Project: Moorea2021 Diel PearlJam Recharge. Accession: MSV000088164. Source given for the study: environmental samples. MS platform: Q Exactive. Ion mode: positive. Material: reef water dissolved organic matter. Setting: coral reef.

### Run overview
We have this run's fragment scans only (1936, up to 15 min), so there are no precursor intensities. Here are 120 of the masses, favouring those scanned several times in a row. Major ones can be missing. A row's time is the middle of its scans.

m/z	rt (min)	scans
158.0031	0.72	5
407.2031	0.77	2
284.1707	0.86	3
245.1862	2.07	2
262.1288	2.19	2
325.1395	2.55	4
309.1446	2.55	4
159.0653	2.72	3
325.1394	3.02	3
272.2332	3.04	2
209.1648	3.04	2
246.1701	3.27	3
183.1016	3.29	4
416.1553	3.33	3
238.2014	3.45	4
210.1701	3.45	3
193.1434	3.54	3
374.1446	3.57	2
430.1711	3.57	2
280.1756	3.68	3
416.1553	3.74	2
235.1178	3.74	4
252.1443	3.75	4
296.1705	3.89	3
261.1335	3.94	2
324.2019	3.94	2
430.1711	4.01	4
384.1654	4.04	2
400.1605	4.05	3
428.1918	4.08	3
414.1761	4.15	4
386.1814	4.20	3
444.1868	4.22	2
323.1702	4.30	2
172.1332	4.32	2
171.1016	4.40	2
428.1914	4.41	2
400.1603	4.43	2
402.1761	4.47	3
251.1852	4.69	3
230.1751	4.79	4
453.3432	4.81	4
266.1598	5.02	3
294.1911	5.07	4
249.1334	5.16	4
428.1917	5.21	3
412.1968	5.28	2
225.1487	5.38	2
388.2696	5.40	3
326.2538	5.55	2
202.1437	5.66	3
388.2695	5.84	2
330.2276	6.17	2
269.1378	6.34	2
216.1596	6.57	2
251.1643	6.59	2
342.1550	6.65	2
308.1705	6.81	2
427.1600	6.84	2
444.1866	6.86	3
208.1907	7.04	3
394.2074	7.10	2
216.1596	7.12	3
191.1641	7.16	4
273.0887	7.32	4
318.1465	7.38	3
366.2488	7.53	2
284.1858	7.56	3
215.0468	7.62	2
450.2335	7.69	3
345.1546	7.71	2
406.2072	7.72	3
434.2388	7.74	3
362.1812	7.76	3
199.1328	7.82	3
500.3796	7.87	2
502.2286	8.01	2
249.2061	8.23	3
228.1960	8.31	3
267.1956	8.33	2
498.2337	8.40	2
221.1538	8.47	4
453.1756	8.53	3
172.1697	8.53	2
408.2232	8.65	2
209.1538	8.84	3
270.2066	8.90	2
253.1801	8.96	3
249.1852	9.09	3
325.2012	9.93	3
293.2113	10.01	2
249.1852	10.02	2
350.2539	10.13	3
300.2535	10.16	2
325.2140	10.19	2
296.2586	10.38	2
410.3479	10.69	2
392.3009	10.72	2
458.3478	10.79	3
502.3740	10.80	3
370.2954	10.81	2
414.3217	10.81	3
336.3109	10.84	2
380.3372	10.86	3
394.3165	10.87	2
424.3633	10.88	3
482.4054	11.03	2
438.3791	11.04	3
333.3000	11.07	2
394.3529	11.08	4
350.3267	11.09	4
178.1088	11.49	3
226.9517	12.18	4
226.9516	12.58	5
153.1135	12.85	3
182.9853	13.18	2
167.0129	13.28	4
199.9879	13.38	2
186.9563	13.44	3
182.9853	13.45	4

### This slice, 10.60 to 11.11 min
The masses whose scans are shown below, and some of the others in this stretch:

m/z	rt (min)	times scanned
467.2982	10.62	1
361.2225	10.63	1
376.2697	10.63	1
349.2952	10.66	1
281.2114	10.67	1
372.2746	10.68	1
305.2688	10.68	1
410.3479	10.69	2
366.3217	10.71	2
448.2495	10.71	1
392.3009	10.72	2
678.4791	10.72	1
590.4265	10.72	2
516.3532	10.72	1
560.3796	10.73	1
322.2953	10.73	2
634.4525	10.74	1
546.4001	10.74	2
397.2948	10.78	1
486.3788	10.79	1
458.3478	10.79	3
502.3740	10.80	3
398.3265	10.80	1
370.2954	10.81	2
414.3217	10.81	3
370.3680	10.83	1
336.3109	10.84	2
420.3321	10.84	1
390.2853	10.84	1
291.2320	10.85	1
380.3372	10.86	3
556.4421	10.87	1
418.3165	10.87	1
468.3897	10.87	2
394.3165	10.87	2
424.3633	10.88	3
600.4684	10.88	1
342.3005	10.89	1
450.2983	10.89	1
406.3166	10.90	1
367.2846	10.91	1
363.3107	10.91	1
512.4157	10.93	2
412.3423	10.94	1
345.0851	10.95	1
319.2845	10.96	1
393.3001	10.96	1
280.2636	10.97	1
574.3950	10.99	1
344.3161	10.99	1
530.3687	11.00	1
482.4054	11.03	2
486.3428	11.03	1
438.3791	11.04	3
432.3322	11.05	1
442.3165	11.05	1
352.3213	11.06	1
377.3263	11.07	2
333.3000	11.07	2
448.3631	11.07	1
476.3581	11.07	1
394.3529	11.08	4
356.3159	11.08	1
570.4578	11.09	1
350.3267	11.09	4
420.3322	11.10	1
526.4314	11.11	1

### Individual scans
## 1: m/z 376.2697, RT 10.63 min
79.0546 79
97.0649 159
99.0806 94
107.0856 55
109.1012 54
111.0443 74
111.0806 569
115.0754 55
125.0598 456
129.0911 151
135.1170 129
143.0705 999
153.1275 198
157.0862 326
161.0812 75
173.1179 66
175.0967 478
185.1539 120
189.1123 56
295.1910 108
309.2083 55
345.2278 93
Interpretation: Ion C19H38NO6+, likely [M+NH4]+ of C19H34O6; structure open.
Peak formulas, by exact mass:
  345.2278 C18H33O6+ (CH5N lost)
  295.1910 C17H27O4+
  189.1123 C9H17O4+ (C10H21NO2 lost)
  185.1539 C11H21O2+ (C8H17NO4 lost)
  175.0967 C8H15O4+
  173.1179 C9H17O3+
  161.0812 C7H13O4+
  157.0862 C8H13O3+
  153.1275 C10H17O+
  143.0705 C7H11O3+
  135.1170 C10H15+
  129.0911 C7H13O2+
  125.0598 C7H9O2+
  115.0754 C6H11O2+
  111.0806 C7H11O+
  111.0443 C6H7O2+
  109.1012 C8H13+
  107.0856 C8H11+
  99.0806 C6H11O+
  97.0649 C6H9O+
  79.0546 C6H7+

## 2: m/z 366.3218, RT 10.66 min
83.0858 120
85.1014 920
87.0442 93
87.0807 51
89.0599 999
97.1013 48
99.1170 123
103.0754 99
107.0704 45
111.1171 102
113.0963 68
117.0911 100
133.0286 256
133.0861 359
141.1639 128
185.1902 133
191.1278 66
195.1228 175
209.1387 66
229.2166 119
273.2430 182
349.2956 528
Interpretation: Ion C19H44NO5+, likely [M+NH4]+ of C19H40O5; structure open.
Peak formulas, by exact mass:
  349.2956 C19H41O5+ (NH3 lost)
  273.2430 C16H33O3+
  209.1387 C9H21O5+ (C10H23N lost)
  195.1228 C8H19O5+ (C11H25N lost)
  191.1278 C9H19O4+
  185.1902 C12H25O+
  141.1639 C10H21+
  117.0911 C6H13O2+
  113.0963 C7H13O+
  111.1171 C8H15+
  107.0704 C4H11O3+
  103.0754 C5H11O2+
  99.1170 C7H15+
  97.1013 C7H13+
  87.0807 C5H11O+
  87.0442 C4H7O2+
  85.1014 C6H13+
  83.0858 C6H11+

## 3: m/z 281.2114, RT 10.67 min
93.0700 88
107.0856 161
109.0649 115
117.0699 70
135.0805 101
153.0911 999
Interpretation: Composition C17H29O3+; not identified further.
Peak formulas, by exact mass:
  153.0911 C9H13O2+ (C8H16O lost)
  135.0805 C9H11O+ (C8H18O2 lost)
  117.0699 C9H9+
  109.0649 C7H9O+ (C10H20O2 lost)
  107.0856 C8H11+ (C9H18O3 lost)
  93.0700 C7H9+ (C10H20O3 lost)

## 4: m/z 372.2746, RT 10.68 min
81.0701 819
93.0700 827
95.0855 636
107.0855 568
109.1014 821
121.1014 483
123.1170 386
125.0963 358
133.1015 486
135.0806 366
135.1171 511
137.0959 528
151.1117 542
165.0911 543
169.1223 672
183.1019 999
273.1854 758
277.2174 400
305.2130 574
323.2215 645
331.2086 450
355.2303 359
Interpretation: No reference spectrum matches. Formula candidates: C20H38NO5+ 0.83. Assuming C20H38NO5+: assigned ions: 323.2215 C19H31O4+, 277.2174 C18H29O2+, 273.1854 C18H25O2+, 183.1019 C10H15O3+, 169.1223 C10H17O2+, 165.0911 C10H13O2+, 151.1117 C10H15O+, 137.0959 C9H13O+, 135.1171 C10H15+, 135.0806 C9H11O+, 133.1015 C10H13+, 125.0963 C8H13O+, 123.1170 C9H15+, 121.1014 C9H13+, 109.1014 C8H13+, 107.0855 C8H11+, 95.0855 C7H11+, 93.0700 C7H9+, 81.0701 C6H9+.

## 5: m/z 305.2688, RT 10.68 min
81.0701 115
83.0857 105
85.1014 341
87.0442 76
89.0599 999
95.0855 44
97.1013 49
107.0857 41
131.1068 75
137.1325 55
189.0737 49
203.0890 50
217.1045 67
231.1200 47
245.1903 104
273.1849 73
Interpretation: Ion C17H37O4+, likely [M+H]+ of C17H36O4; structure open. Class: Organooxygen compounds.
Peak formulas, by exact mass:
  137.1325 C10H17+
  131.1068 C7H15O2+ (C10H22O2 lost)
  107.0857 C8H11+
  97.1013 C7H13+
  95.0855 C7H11+
  87.0442 C4H7O2+
  85.1014 C6H13+
  83.0857 C6H11+
  81.0701 C6H9+
Structure candidates for C17H36O4 [M+H]+, most likely first:
  CCCCCCCCCCOCCOCCOCC(C)O (in silico): 17%
  CCCCCCCCCCOCCOCCOCCCO (in silico): 3%
  none of these: 80%

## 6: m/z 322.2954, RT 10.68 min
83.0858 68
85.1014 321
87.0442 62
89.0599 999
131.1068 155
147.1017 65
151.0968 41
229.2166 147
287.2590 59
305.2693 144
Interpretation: Comes out with scan 5, and together they fit one molecule, C17H36O4, as [M+H]+ there and [M+NH4]+ here. That would make the ion C17H40NO4+.
Peak formulas, by exact mass:
  305.2693 C17H37O4+ (NH3 lost)
  287.2590 C17H35O3+ (H2O + NH3 lost)
  229.2166 C14H29O2+
  151.0968 C6H15O4+ (C11H25N lost)
  147.1017 C7H15O3+
  131.1068 C7H15O2+
  87.0442 C4H7O2+
  85.1014 C6H13+
  83.0858 C6H11+
Structure candidates for C17H36O4 [M+NH4]+, most likely first:
  CCCCCCCCCCOCCOCCOCC(C)O (in silico): 16%
  none of these: 84%

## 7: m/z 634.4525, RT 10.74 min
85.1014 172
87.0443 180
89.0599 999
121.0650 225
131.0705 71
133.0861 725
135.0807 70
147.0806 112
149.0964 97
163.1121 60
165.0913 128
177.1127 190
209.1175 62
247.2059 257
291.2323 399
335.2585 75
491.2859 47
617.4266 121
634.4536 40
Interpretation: [M+NH4]+ of Nonoxynol-9 (C33H60O10); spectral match. CCCCCCCCCc1ccc(OCCOCCOCCOCCOCCOCCOCCOCCOCCO)cc1.
Peak formulas, by exact mass:
  634.4536 precursor
  617.4266 C33H61O10+ (NH3 lost)
  491.2859 C24H43O10+ (C9H21N lost)
  335.2585 C21H35O3+
  291.2323 C19H31O2+
  247.2059 C17H27O+
  209.1175 C12H17O3+
  177.1127 C8H17O4+
  165.0913 C10H13O2+
  163.1121 C11H15O+
  149.0964 C10H13O+
  147.0806 C10H11O+
  135.0807 C9H11O+
  133.0861 C6H13O3+
  131.0705 C6H11O3+
  121.0650 C8H9O+
  89.0599 C4H9O2+
  87.0443 C4H7O2+
  85.1014 C6H13+

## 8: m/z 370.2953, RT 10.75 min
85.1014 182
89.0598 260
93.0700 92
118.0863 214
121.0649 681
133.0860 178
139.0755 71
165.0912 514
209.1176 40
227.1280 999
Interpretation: Composition C21H40NO4+; not identified further.
Peak formulas, by exact mass:
  227.1280 C12H19O4+ (C9H21N lost)
  165.0912 C10H13O2+
  139.0755 C8H11O2+
  121.0649 C8H9O+
  93.0700 C7H9+
  85.1014 C6H13+

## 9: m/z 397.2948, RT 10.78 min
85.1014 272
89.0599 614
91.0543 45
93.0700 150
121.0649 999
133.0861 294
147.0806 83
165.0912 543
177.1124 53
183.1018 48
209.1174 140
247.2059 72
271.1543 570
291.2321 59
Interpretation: Composition C23H41O5+; not identified further.
Peak formulas, by exact mass:
  291.2321 C19H31O2+ (C4H10O3 lost)
  271.1543 C14H23O5+ (C9H18 lost)
  247.2059 C17H27O+ (C6H14O4 lost)
  209.1174 C12H17O3+ (C11H24O2 lost)
  183.1018 C10H15O3+
  165.0912 C10H13O2+
  147.0806 C10H11O+
  121.0649 C8H9O+
  93.0700 C7H9+
  91.0543 C7H7+
  85.1014 C6H13+

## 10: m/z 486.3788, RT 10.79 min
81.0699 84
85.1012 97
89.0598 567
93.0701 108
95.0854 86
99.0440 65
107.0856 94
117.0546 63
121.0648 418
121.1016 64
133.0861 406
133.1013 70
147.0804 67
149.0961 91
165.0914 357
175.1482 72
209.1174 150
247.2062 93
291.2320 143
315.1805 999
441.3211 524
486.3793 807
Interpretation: Ion C27H52NO6+, likely [M+NH4]+ of C27H48O6; structure open.
Peak formulas, by exact mass:
  486.3793 precursor
  441.3211 C25H45O6+ (C2H7N lost)
  315.1805 C16H27O6+ (C11H25N lost)
  247.2062 C17H27O+
  209.1174 C12H17O3+
  175.1482 C13H19+
  165.0914 C10H13O2+
  149.0961 C10H13O+
  147.0804 C10H11O+
  133.1013 C10H13+
  121.1016 C9H13+
  121.0648 C8H9O+
  117.0546 C5H9O3+
  107.0856 C8H11+
  99.0440 C5H7O2+
  95.0854 C7H11+
  93.0701 C7H9+
  85.1012 C6H13+
  81.0699 C6H9+

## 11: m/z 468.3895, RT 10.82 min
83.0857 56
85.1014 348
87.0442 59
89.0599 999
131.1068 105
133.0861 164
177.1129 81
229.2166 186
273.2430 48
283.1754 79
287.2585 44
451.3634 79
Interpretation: Ion C24H54NO7+, likely [M+NH4]+ of C24H50O7; structure open.
Peak formulas, by exact mass:
  451.3634 C24H51O7+ (NH3 lost)
  283.1754 C12H27O7+ (C12H27N lost)
  229.2166 C14H29O2+
  131.1068 C7H15O2+
  87.0442 C4H7O2+
  85.1014 C6H13+
  83.0857 C6H11+

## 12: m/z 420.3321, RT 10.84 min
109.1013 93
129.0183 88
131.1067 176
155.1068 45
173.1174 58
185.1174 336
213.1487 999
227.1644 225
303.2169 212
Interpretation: Ion formula probably C22H46NO6+.
Peak formulas, by exact mass:
  303.2169 C16H31O5+ (C6H15NO lost)
  227.1644 C13H23O3+
  213.1487 C12H21O3+
  185.1174 C10H17O3+
  173.1174 C9H17O3+
  155.1068 C9H15O2+
  131.1067 C7H15O2+
  129.0183 C5H5O4+
  109.1013 C8H13+

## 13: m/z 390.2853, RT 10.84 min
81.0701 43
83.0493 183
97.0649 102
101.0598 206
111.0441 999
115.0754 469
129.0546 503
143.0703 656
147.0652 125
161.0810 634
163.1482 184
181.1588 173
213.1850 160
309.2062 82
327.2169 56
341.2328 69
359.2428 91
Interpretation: Ion C20H40NO6+, likely [M+NH4]+ of C20H36O6; structure open.
Peak formulas, by exact mass:
  359.2428 C19H35O6+ (CH5N lost)
  341.2328 C19H33O5+
  327.2169 C18H31O5+
  309.2062 C18H29O4+
  213.1850 C13H25O2+ (C7H15NO4 lost)
  181.1588 C12H21O+
  163.1482 C12H19+
  161.0810 C7H13O4+
  147.0652 C6H11O4+
  143.0703 C7H11O3+
  129.0546 C6H9O3+
  115.0754 C6H11O2+
  111.0441 C6H7O2+
  101.0598 C5H9O2+
  97.0649 C6H9O+
  83.0493 C5H7O+
  81.0701 C6H9+

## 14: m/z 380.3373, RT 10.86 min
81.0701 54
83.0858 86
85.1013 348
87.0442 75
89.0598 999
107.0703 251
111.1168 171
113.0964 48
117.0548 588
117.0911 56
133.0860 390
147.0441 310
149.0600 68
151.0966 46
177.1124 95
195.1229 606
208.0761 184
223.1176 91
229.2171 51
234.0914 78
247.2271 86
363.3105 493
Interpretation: Tentatively 3,6,9,12-Tetraoxatetracosan-1-ol, CCCCCCCCCCCCOCCOCCOCCOCCO or a related isomer (C20H42O5, [M+NH4]+).
Peak formulas, by exact mass:
  363.3105 C20H43O5+ (NH3 lost)
  247.2271 C14H31O3+ (C6H15NO2 lost)
  195.1229 C8H19O5+ (C12H27N lost)
  151.0966 C6H15O4+
  117.0911 C6H13O2+
  117.0548 C5H9O3+
  113.0964 C7H13O+
  111.1168 C8H15+
  107.0703 C4H11O3+
  87.0442 C4H7O2+
  85.1013 C6H13+
  83.0858 C6H11+
  81.0701 C6H9+

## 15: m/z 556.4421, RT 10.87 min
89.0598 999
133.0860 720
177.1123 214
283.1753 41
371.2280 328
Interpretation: [M+NH4]+ of C28H58O9; probably Octaethylene glycol monododecyl ether, CCCCCCCCCCCCOCCOCCOCCOCCOCCOCCOCCOCCO or a near isomer. Class: Organooxygen compounds.
Peak formulas, by exact mass:
  371.2280 C16H35O9+ (C12H27N lost)
  283.1753 C12H27O7+
  177.1123 C8H17O4+
  133.0860 C6H13O3+
  89.0598 C4H9O2+

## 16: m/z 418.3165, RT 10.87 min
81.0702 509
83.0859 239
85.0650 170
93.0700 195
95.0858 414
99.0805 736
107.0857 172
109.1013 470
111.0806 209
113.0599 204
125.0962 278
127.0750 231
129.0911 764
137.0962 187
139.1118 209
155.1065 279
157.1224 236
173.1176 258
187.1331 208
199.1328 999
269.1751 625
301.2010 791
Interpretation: Ion C22H44NO6+, likely [M+NH4]+ of C22H40O6; structure open. A better scan would help confirm this.
Peak formulas, by exact mass:
  301.2010 C16H29O5+ (C6H15NO lost)
  199.1328 C11H19O3+
  187.1331 C10H19O3+
  173.1176 C9H17O3+
  157.1224 C9H17O2+
  155.1065 C9H15O2+
  139.1118 C9H15O+
  137.0962 C9H13O+
  129.0911 C7H13O2+
  127.0750 C7H11O2+
  125.0962 C8H13O+
  113.0599 C6H9O2+
  111.0806 C7H11O+
  109.1013 C8H13+
  107.0857 C8H11+
  99.0805 C6H11O+
  95.0858 C7H11+
  93.0700 C7H9+
  85.0650 C5H9O+
  83.0859 C6H11+
  81.0702 C6H9+

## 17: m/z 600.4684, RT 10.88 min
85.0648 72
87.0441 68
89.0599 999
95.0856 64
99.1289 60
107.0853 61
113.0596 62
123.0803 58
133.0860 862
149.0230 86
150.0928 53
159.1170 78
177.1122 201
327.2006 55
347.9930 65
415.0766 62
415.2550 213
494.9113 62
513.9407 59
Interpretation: [M+NH4]+ of C30H62O10; probably Polidocanol, CCCCCCCCCCCCOCCOCCOCCOCCOCCOCCOCCOCCOCCO or a near isomer.
Peak formulas, by exact mass:
  415.2550 C18H39O10+ (C12H27N lost)
  177.1122 C8H17O4+
  159.1170 C12H15+
  149.0230 C8H5O3+
  133.0860 C6H13O3+
  123.0803 C8H11O+
  113.0596 C6H9O2+
  107.0853 C8H11+
  95.0856 C7H11+
  89.0599 C4H9O2+
  87.0441 C4H7O2+
  85.0648 C5H9O+

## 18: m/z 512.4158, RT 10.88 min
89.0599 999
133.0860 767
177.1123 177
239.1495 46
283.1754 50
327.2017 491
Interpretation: Ion C26H58NO8+, likely [M+NH4]+ of C26H54O8; structure open. Class: Organooxygen compounds.
Peak formulas, by exact mass:
  327.2017 C14H31O8+ (C12H27N lost)
  283.1754 C12H27O7+
  239.1495 C10H23O6+
  177.1123 C8H17O4+
  133.0860 C6H13O3+
  89.0599 C4H9O2+

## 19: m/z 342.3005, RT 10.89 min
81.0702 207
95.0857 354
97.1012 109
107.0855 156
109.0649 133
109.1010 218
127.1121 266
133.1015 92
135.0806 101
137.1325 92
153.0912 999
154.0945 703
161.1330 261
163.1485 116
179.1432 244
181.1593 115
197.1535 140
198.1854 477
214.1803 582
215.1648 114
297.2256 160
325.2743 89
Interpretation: Composition C20H40NO3+; not identified further.
Peak formulas, by exact mass:
  325.2743 C20H37O3+ (NH3 lost)
  215.1648 C12H23O3+ (C8H17N lost)
  214.1803 C12H24NO2+ (C8H16O lost)
  198.1854 C12H24NO+ (C8H16O2 lost)
  197.1535 C12H21O2+ (C8H19NO lost)
  181.1593 C12H21O+ (C8H19NO2 lost)
  179.1432 C12H19O+
  163.1485 C12H19+
  161.1330 C12H17+
  153.0912 C9H13O2+
  137.1325 C10H17+
  135.0806 C9H11O+
  133.1015 C10H13+
  127.1121 C8H15O+
  109.1010 C8H13+
  109.0649 C7H9O+
  107.0855 C8H11+
  97.1012 C7H13+
  95.0857 C7H11+
  81.0702 C6H9+

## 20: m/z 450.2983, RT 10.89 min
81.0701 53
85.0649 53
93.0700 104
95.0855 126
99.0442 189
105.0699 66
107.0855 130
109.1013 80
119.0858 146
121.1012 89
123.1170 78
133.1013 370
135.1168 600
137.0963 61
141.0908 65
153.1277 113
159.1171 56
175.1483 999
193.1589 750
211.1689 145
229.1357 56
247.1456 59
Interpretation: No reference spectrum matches. Formula candidates: C22H45NO6P+ 0.56. The first would be C22H44NO6P as [M+H]+. Assuming C22H45NO6P+: fragments: 247.1456 C12H24O3P+, 211.1689 C13H23O2+, 193.1589 C13H21O+, 175.1483 C13H19+, 159.1171 C12H15+, 153.1277 C10H17O+, 141.0908 C8H13O2+, 137.0963 C9H13O+, 135.1168 C10H15+, 133.1013 C10H13+, 123.1170 C9H15+, 121.1012 C9H13+, 119.0858 C9H11+, 109.1013 C8H13+, 107.0855 C8H11+, 105.0699 C8H9+, 99.0442 C5H7O2+, 95.0855 C7H11+, 93.0700 C7H9+, 85.0649 C5H9O+, 81.0701 C6H9+.

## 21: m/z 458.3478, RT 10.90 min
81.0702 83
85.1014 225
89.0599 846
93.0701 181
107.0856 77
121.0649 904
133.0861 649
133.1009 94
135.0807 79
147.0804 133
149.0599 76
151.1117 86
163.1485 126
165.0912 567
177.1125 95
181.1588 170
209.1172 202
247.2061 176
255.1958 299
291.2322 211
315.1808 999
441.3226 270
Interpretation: Ion C25H48NO6+, likely [M+NH4]+ of C25H44O6; structure open.
Peak formulas, by exact mass:
  441.3226 C25H45O6+ (NH3 lost)
  315.1808 C16H27O6+ (C9H21N lost)
  255.1958 C15H27O3+
  247.2061 C17H27O+
  209.1172 C12H17O3+
  181.1588 C12H21O+
  165.0912 C10H13O2+
  163.1485 C12H19+
  151.1117 C10H15O+
  149.0599 C9H9O2+
  147.0804 C10H11O+
  135.0807 C9H11O+
  133.1009 C10H13+
  121.0649 C8H9O+
  107.0856 C8H11+
  93.0701 C7H9+
  85.1014 C6H13+
  81.0702 C6H9+
Structure candidates for C25H44O6 [M+NH4]+, most likely first:
  CCCCCCC(C)(C)c1ccc(OCCOCCOCCOCCOCCO)cc1: 28%
  CCCCCCCCCc1ccc(OCCOCCOCCOCCOCCO)cc1: 14%
  none of these: 58%

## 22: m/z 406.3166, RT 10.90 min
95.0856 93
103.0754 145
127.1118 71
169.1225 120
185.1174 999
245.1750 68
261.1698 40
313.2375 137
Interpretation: Ion C21H44NO6+, likely [M+NH4]+ of C21H40O6; structure open.
Peak formulas, by exact mass:
  313.2375 C18H33O4+
  261.1698 C13H25O5+ (C8H19NO lost)
  245.1750 C13H25O4+ (C8H19NO2 lost)
  185.1174 C10H17O3+
  169.1225 C10H17O2+
  127.1118 C8H15O+
  103.0754 C5H11O2+
  95.0856 C7H11+

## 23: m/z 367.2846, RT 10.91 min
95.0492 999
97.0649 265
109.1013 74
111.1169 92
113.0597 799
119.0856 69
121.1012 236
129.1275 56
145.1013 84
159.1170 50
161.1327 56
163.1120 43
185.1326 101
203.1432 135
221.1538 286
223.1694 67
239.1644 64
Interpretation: Composition C22H39O4+; not identified further.
Peak formulas, by exact mass:
  239.1644 C14H23O3+ (C8H16O lost)
  223.1694 C14H23O2+ (C8H16O2 lost)
  221.1538 C14H21O2+ (C8H18O2 lost)
  185.1326 C14H17+
  163.1120 C11H15O+
  161.1327 C12H17+
  159.1170 C12H15+
  145.1013 C11H13+
  129.1275 C8H17O+
  121.1012 C9H13+
  119.0856 C9H11+
  113.0597 C6H9O2+
  111.1169 C8H15+
  109.1013 C8H13+
  97.0649 C6H9O+
  95.0492 C6H7O+

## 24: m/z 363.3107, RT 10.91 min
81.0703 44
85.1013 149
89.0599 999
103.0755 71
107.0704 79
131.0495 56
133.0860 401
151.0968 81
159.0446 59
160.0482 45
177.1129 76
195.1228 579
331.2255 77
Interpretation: Elutes with scan 14, and the two masses fit one molecule, C20H42O5, as [M+NH4]+ there and [M+H]+ here. Tentatively 3,6,9,12-Tetraoxatetracosan-1-ol, CCCCCCCCCCCCOCCOCCOCCOCCO or a related isomer (C20H42O5, [M+H]+).
Peak formulas, by exact mass:
  195.1228 C8H19O5+ (C12H24 lost)
  151.0968 C6H15O4+
  107.0704 C4H11O3+
  103.0755 C5H11O2+
  85.1013 C6H13+
  81.0703 C6H9+
Structure candidates for C20H42O5 [M+H]+, most likely first:
  3,6,9,12-Tetraoxatetracosan-1-ol, CCCCCCCCCCCCOCCOCCOCCOCCO: 30%
  2-[2-[2-[2-(3-methylundecoxy)ethoxy]ethoxy]ethoxy]ethanol, CCCCCCCCC(C)CCOCCOCCOCCOCCO: 3%
  none of these: 67%

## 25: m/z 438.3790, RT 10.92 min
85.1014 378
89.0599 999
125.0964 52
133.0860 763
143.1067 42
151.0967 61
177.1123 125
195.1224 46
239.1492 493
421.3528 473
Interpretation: Ion C23H52NO6+, likely [M+NH4]+ of C23H48O6; structure open.
Peak formulas, by exact mass:
  421.3528 C23H49O6+ (NH3 lost)
  239.1492 C10H23O6+ (C13H29N lost)
  195.1224 C8H19O5+
  151.0967 C6H15O4+
  143.1067 C8H15O2+
  125.0964 C8H13O+
  85.1014 C6H13+

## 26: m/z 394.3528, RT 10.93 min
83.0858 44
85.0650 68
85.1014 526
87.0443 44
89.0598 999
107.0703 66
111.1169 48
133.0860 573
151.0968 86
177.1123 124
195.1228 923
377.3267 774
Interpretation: Ion C21H48NO5+, likely [M+NH4]+ of C21H44O5; structure open.
Peak formulas, by exact mass:
  377.3267 C21H45O5+ (NH3 lost)
  195.1228 C8H19O5+ (C13H29N lost)
  151.0968 C6H15O4+
  111.1169 C8H15+
  107.0703 C4H11O3+
  87.0443 C4H7O2+
  85.1014 C6H13+
  85.0650 C5H9O+
  83.0858 C6H11+
Structure candidates for C21H44O5 [M+NH4]+, most likely first:
  2-[2-[2-(2-tridecoxyethoxy)ethoxy]ethoxy]ethanol, CCCCCCCCCCCCCOCCOCCOCCOCCO: 39%
  2-[2-[2-[2-(11-methyldodecoxy)ethoxy]ethoxy]ethoxy]ethanol, CC(C)CCCCCCCCCCOCCOCCOCCOCCO: 11%
  CCCCCCCCCC(C)CCOCCOCCOCCOCCO (in silico): 3%
  none of these: 47%

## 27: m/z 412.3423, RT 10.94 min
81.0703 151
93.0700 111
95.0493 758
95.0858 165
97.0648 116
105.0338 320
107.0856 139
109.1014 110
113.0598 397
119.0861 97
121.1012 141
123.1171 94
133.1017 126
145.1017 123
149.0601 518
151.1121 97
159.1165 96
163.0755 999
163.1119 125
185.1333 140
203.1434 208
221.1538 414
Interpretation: Ion formula probably C24H46NO4+.
Peak formulas, by exact mass:
  221.1538 C14H21O2+
  203.1434 C14H19O+
  185.1333 C14H17+
  163.1119 C11H15O+
  163.0755 C10H11O2+
  159.1165 C12H15+
  151.1121 C10H15O+
  149.0601 C9H9O2+
  145.1017 C11H13+
  133.1017 C10H13+
  123.1171 C9H15+
  121.1012 C9H13+
  119.0861 C9H11+
  113.0598 C6H9O2+
  109.1014 C8H13+
  107.0856 C8H11+
  105.0338 C7H5O+
  97.0648 C6H9O+
  95.0858 C7H11+
  95.0493 C6H7O+
  93.0700 C7H9+
  81.0703 C6H9+

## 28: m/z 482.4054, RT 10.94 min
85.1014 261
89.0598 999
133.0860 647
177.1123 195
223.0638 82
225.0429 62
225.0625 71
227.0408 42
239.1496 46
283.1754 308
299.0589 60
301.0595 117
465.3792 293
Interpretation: Ion C25H56NO7+, likely [M+NH4]+ of C25H52O7; structure open.
Peak formulas, by exact mass:
  465.3792 C25H53O7+ (NH3 lost)
  283.1754 C12H27O7+ (C13H29N lost)
  239.1496 C10H23O6+
  85.1014 C6H13+

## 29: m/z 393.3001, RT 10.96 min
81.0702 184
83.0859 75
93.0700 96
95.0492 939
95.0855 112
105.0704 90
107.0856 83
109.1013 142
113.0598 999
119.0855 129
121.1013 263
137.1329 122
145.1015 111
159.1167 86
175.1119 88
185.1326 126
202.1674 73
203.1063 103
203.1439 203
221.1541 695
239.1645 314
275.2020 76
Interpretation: Composition C24H41O4+; not identified further.
Peak formulas, by exact mass:
  239.1645 C14H23O3+ (C10H18O lost)
  221.1541 C14H21O2+ (C10H20O2 lost)
  203.1439 C14H19O+ (C10H22O3 lost)
  203.1063 C13H15O2+
  185.1326 C14H17+
  175.1119 C12H15O+
  159.1167 C12H15+
  145.1015 C11H13+
  137.1329 C10H17+
  121.1013 C9H13+
  119.0855 C9H11+
  113.0598 C6H9O2+
  109.1013 C8H13+
  107.0856 C8H11+
  105.0704 C8H9+
  95.0855 C7H11+
  95.0492 C6H7O+
  93.0700 C7H9+
  83.0859 C6H11+
  81.0702 C6H9+

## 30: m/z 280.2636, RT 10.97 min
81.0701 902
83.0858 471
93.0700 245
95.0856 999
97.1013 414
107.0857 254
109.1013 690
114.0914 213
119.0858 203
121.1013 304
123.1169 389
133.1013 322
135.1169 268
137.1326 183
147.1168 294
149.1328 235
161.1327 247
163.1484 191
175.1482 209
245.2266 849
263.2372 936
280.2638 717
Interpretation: Composition C18H34NO+; not identified further. Class: Fatty Acyls.
Peak formulas, by exact mass:
  280.2638 precursor
  263.2372 C18H31O+ (NH3 lost)
  245.2266 C18H29+ (H2O + NH3 lost)
  163.1484 C12H19+ (C6H15NO lost)
  149.1328 C11H17+ (C7H17NO lost)
  147.1168 C11H15+
  137.1326 C10H17+ (C8H17NO lost)
  135.1169 C10H15+ (C8H19NO lost)
  133.1013 C10H13+
  123.1169 C9H15+ (C9H19NO lost)
  121.1013 C9H13+ (C9H21NO lost)
  119.0858 C9H11+
  114.0914 C6H12NO+ (C12H22 lost)
  109.1013 C8H13+ (C10H21NO lost)
  107.0857 C8H11+ (C10H23NO lost)
  97.1013 C7H13+ (C11H21NO lost)
  95.0856 C7H11+ (C11H23NO lost)
  93.0700 C7H9+ (C11H25NO lost)
  83.0858 C6H11+ (C12H23NO lost)
  81.0701 C6H9+ (C12H25NO lost)

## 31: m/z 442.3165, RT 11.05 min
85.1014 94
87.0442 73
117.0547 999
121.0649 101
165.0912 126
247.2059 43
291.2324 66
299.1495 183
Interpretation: Composition C24H44NO6+; not identified further.
Peak formulas, by exact mass:
  299.1495 C15H23O6+ (C9H21N lost)
  291.2324 C19H31O2+ (C5H13NO4 lost)
  247.2059 C17H27O+ (C7H17NO5 lost)
  165.0912 C10H13O2+
  121.0649 C8H9O+
  117.0547 C5H9O3+
  87.0442 C4H7O2+
  85.1014 C6H13+

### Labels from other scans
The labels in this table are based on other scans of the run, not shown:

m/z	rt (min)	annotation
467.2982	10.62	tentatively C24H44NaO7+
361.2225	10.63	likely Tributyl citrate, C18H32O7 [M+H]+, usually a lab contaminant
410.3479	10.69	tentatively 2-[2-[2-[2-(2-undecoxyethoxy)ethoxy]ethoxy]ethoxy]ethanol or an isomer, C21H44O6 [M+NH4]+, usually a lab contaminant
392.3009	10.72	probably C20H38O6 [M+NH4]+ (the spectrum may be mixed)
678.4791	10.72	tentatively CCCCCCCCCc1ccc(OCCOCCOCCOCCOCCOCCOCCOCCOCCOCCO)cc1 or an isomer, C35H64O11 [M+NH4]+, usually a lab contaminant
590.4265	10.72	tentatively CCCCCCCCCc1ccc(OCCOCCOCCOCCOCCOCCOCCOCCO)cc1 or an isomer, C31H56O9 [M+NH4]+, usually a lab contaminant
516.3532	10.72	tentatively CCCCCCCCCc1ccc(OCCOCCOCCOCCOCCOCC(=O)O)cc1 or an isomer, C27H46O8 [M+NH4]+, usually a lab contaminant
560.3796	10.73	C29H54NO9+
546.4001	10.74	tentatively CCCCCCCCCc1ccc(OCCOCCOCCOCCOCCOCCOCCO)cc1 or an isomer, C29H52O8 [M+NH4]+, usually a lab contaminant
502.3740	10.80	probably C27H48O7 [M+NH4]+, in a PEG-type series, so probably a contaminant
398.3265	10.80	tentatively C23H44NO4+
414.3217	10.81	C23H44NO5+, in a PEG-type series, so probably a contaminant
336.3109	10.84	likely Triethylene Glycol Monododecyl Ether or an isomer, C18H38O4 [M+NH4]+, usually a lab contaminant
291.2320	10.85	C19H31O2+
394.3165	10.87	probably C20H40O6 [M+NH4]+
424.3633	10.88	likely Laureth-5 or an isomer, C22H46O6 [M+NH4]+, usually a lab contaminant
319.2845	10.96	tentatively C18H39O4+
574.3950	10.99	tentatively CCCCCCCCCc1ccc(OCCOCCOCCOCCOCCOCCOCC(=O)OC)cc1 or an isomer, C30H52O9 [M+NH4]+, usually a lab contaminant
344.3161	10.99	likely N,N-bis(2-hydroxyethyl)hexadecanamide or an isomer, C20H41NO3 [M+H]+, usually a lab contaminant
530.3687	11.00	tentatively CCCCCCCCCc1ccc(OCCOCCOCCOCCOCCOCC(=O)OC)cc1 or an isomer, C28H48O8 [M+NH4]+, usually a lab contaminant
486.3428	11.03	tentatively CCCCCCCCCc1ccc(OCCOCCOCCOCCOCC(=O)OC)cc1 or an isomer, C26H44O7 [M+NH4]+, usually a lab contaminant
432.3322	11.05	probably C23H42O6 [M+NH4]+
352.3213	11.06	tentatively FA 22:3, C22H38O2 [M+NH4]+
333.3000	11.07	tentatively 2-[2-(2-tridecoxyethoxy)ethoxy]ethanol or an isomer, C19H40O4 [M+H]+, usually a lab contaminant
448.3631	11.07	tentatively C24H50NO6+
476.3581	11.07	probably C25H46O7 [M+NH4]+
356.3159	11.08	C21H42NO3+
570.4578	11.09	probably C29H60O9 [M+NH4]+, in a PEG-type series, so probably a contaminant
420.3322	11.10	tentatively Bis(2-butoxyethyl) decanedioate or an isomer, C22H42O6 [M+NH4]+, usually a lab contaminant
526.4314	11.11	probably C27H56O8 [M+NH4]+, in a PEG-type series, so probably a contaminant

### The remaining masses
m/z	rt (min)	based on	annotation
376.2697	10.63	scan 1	probably C19H34O6 [M+NH4]+
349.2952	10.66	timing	probably [M+H]+ of the molecule that gives 366.3217 (C19H40O5)
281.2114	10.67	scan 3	C17H29O3+
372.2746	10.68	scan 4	unknown
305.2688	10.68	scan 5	probably C17H36O4 [M+H]+
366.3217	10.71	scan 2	probably C19H40O5 [M+NH4]+
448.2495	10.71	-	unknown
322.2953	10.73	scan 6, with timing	probably [M+NH4]+ of the molecule that gives 305.2688 (C17H36O4)
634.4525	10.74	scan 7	putatively Nonoxynol-9, C33H60O10 [M+NH4]+, usually a lab contaminant
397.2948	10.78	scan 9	C23H41O5+
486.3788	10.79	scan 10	probably C27H48O6 [M+NH4]+
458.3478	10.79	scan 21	probably C25H44O6 [M+NH4]+, in a PEG-type series, so probably a contaminant
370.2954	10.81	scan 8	C21H40NO4+, in a PEG-type series, so probably a contaminant
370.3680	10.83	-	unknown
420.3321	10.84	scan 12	tentatively C22H46NO6+
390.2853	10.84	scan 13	probably C20H36O6 [M+NH4]+
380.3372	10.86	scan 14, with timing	probably [M+NH4]+ of the molecule that gives 363.3107 (tentatively 3,6,9,12-Tetraoxatetracosan-1-ol or an isomer), usually a lab contaminant
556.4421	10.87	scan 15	likely Octaethylene glycol monododecyl ether or an isomer, C28H58O9 [M+NH4]+, usually a lab contaminant
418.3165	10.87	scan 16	probably C22H40O6 [M+NH4]+
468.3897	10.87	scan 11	probably C24H50O7 [M+NH4]+, in a PEG-type series, so probably a contaminant
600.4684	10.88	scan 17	likely Polidocanol or an isomer, C30H62O10 [M+NH4]+, usually a lab contaminant
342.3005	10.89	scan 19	C20H40NO3+
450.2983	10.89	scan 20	unknown
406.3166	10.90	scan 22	probably C21H40O6 [M+NH4]+
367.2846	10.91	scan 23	C22H39O4+
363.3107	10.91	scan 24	tentatively 3,6,9,12-Tetraoxatetracosan-1-ol or an isomer, C20H42O5 [M+H]+, usually a lab contaminant
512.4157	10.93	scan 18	probably C26H54O8 [M+NH4]+, in a PEG-type series, so probably a contaminant
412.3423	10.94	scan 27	tentatively C24H46NO4+
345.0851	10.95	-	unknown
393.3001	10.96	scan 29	C24H41O4+
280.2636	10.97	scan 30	C18H34NO+
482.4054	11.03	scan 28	probably C25H52O7 [M+NH4]+, in a PEG-type series, so probably a contaminant
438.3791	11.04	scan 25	probably C23H48O6 [M+NH4]+, in a PEG-type series, so probably a contaminant
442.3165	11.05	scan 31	C24H44NO6+, in a PEG-type series, so probably a contaminant
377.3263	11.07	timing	probably [M+H]+ of the molecule that gives 394.3529 (C21H44O5), in a PEG-type series, so probably a contaminant
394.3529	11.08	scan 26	probably C21H44O5 [M+NH4]+, in a PEG-type series, so probably a contaminant
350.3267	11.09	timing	probably [M+NH4]+ of the molecule that gives 333.3000 (tentatively 2-[2-(2-tridecoxyethoxy)ethoxy]ethanol or an isomer), usually a lab contaminant

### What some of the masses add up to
- At 10.68 min, 2 masses probably come from one molecule, C17H36O4: 305.2688 [M+H]+ and 322.2953 [M+NH4]+.
- At 10.71 min, 2 masses probably come from one molecule, C19H40O5: 366.3217 [M+NH4]+ and 349.2952 [M+H]+.
- At 10.91 min, 2 masses probably come from one molecule, tentatively 3,6,9,12-Tetraoxatetracosan-1-ol or an isomer (C20H42O5), usually a lab contaminant: 363.3107 [M+H]+ and 380.3372 [M+NH4]+.
- At 11.07 min, 2 masses probably come from one molecule, tentatively 2-[2-(2-tridecoxyethoxy)ethoxy]ethanol or an isomer (C19H40O4), usually a lab contaminant: 333.3000 [M+H]+ and 350.3267 [M+NH4]+.
- At 11.08 min, 2 masses probably come from one molecule, C21H44O5, in a PEG-type series, so probably a contaminant: 394.3529 [M+NH4]+ and 377.3263 [M+H]+.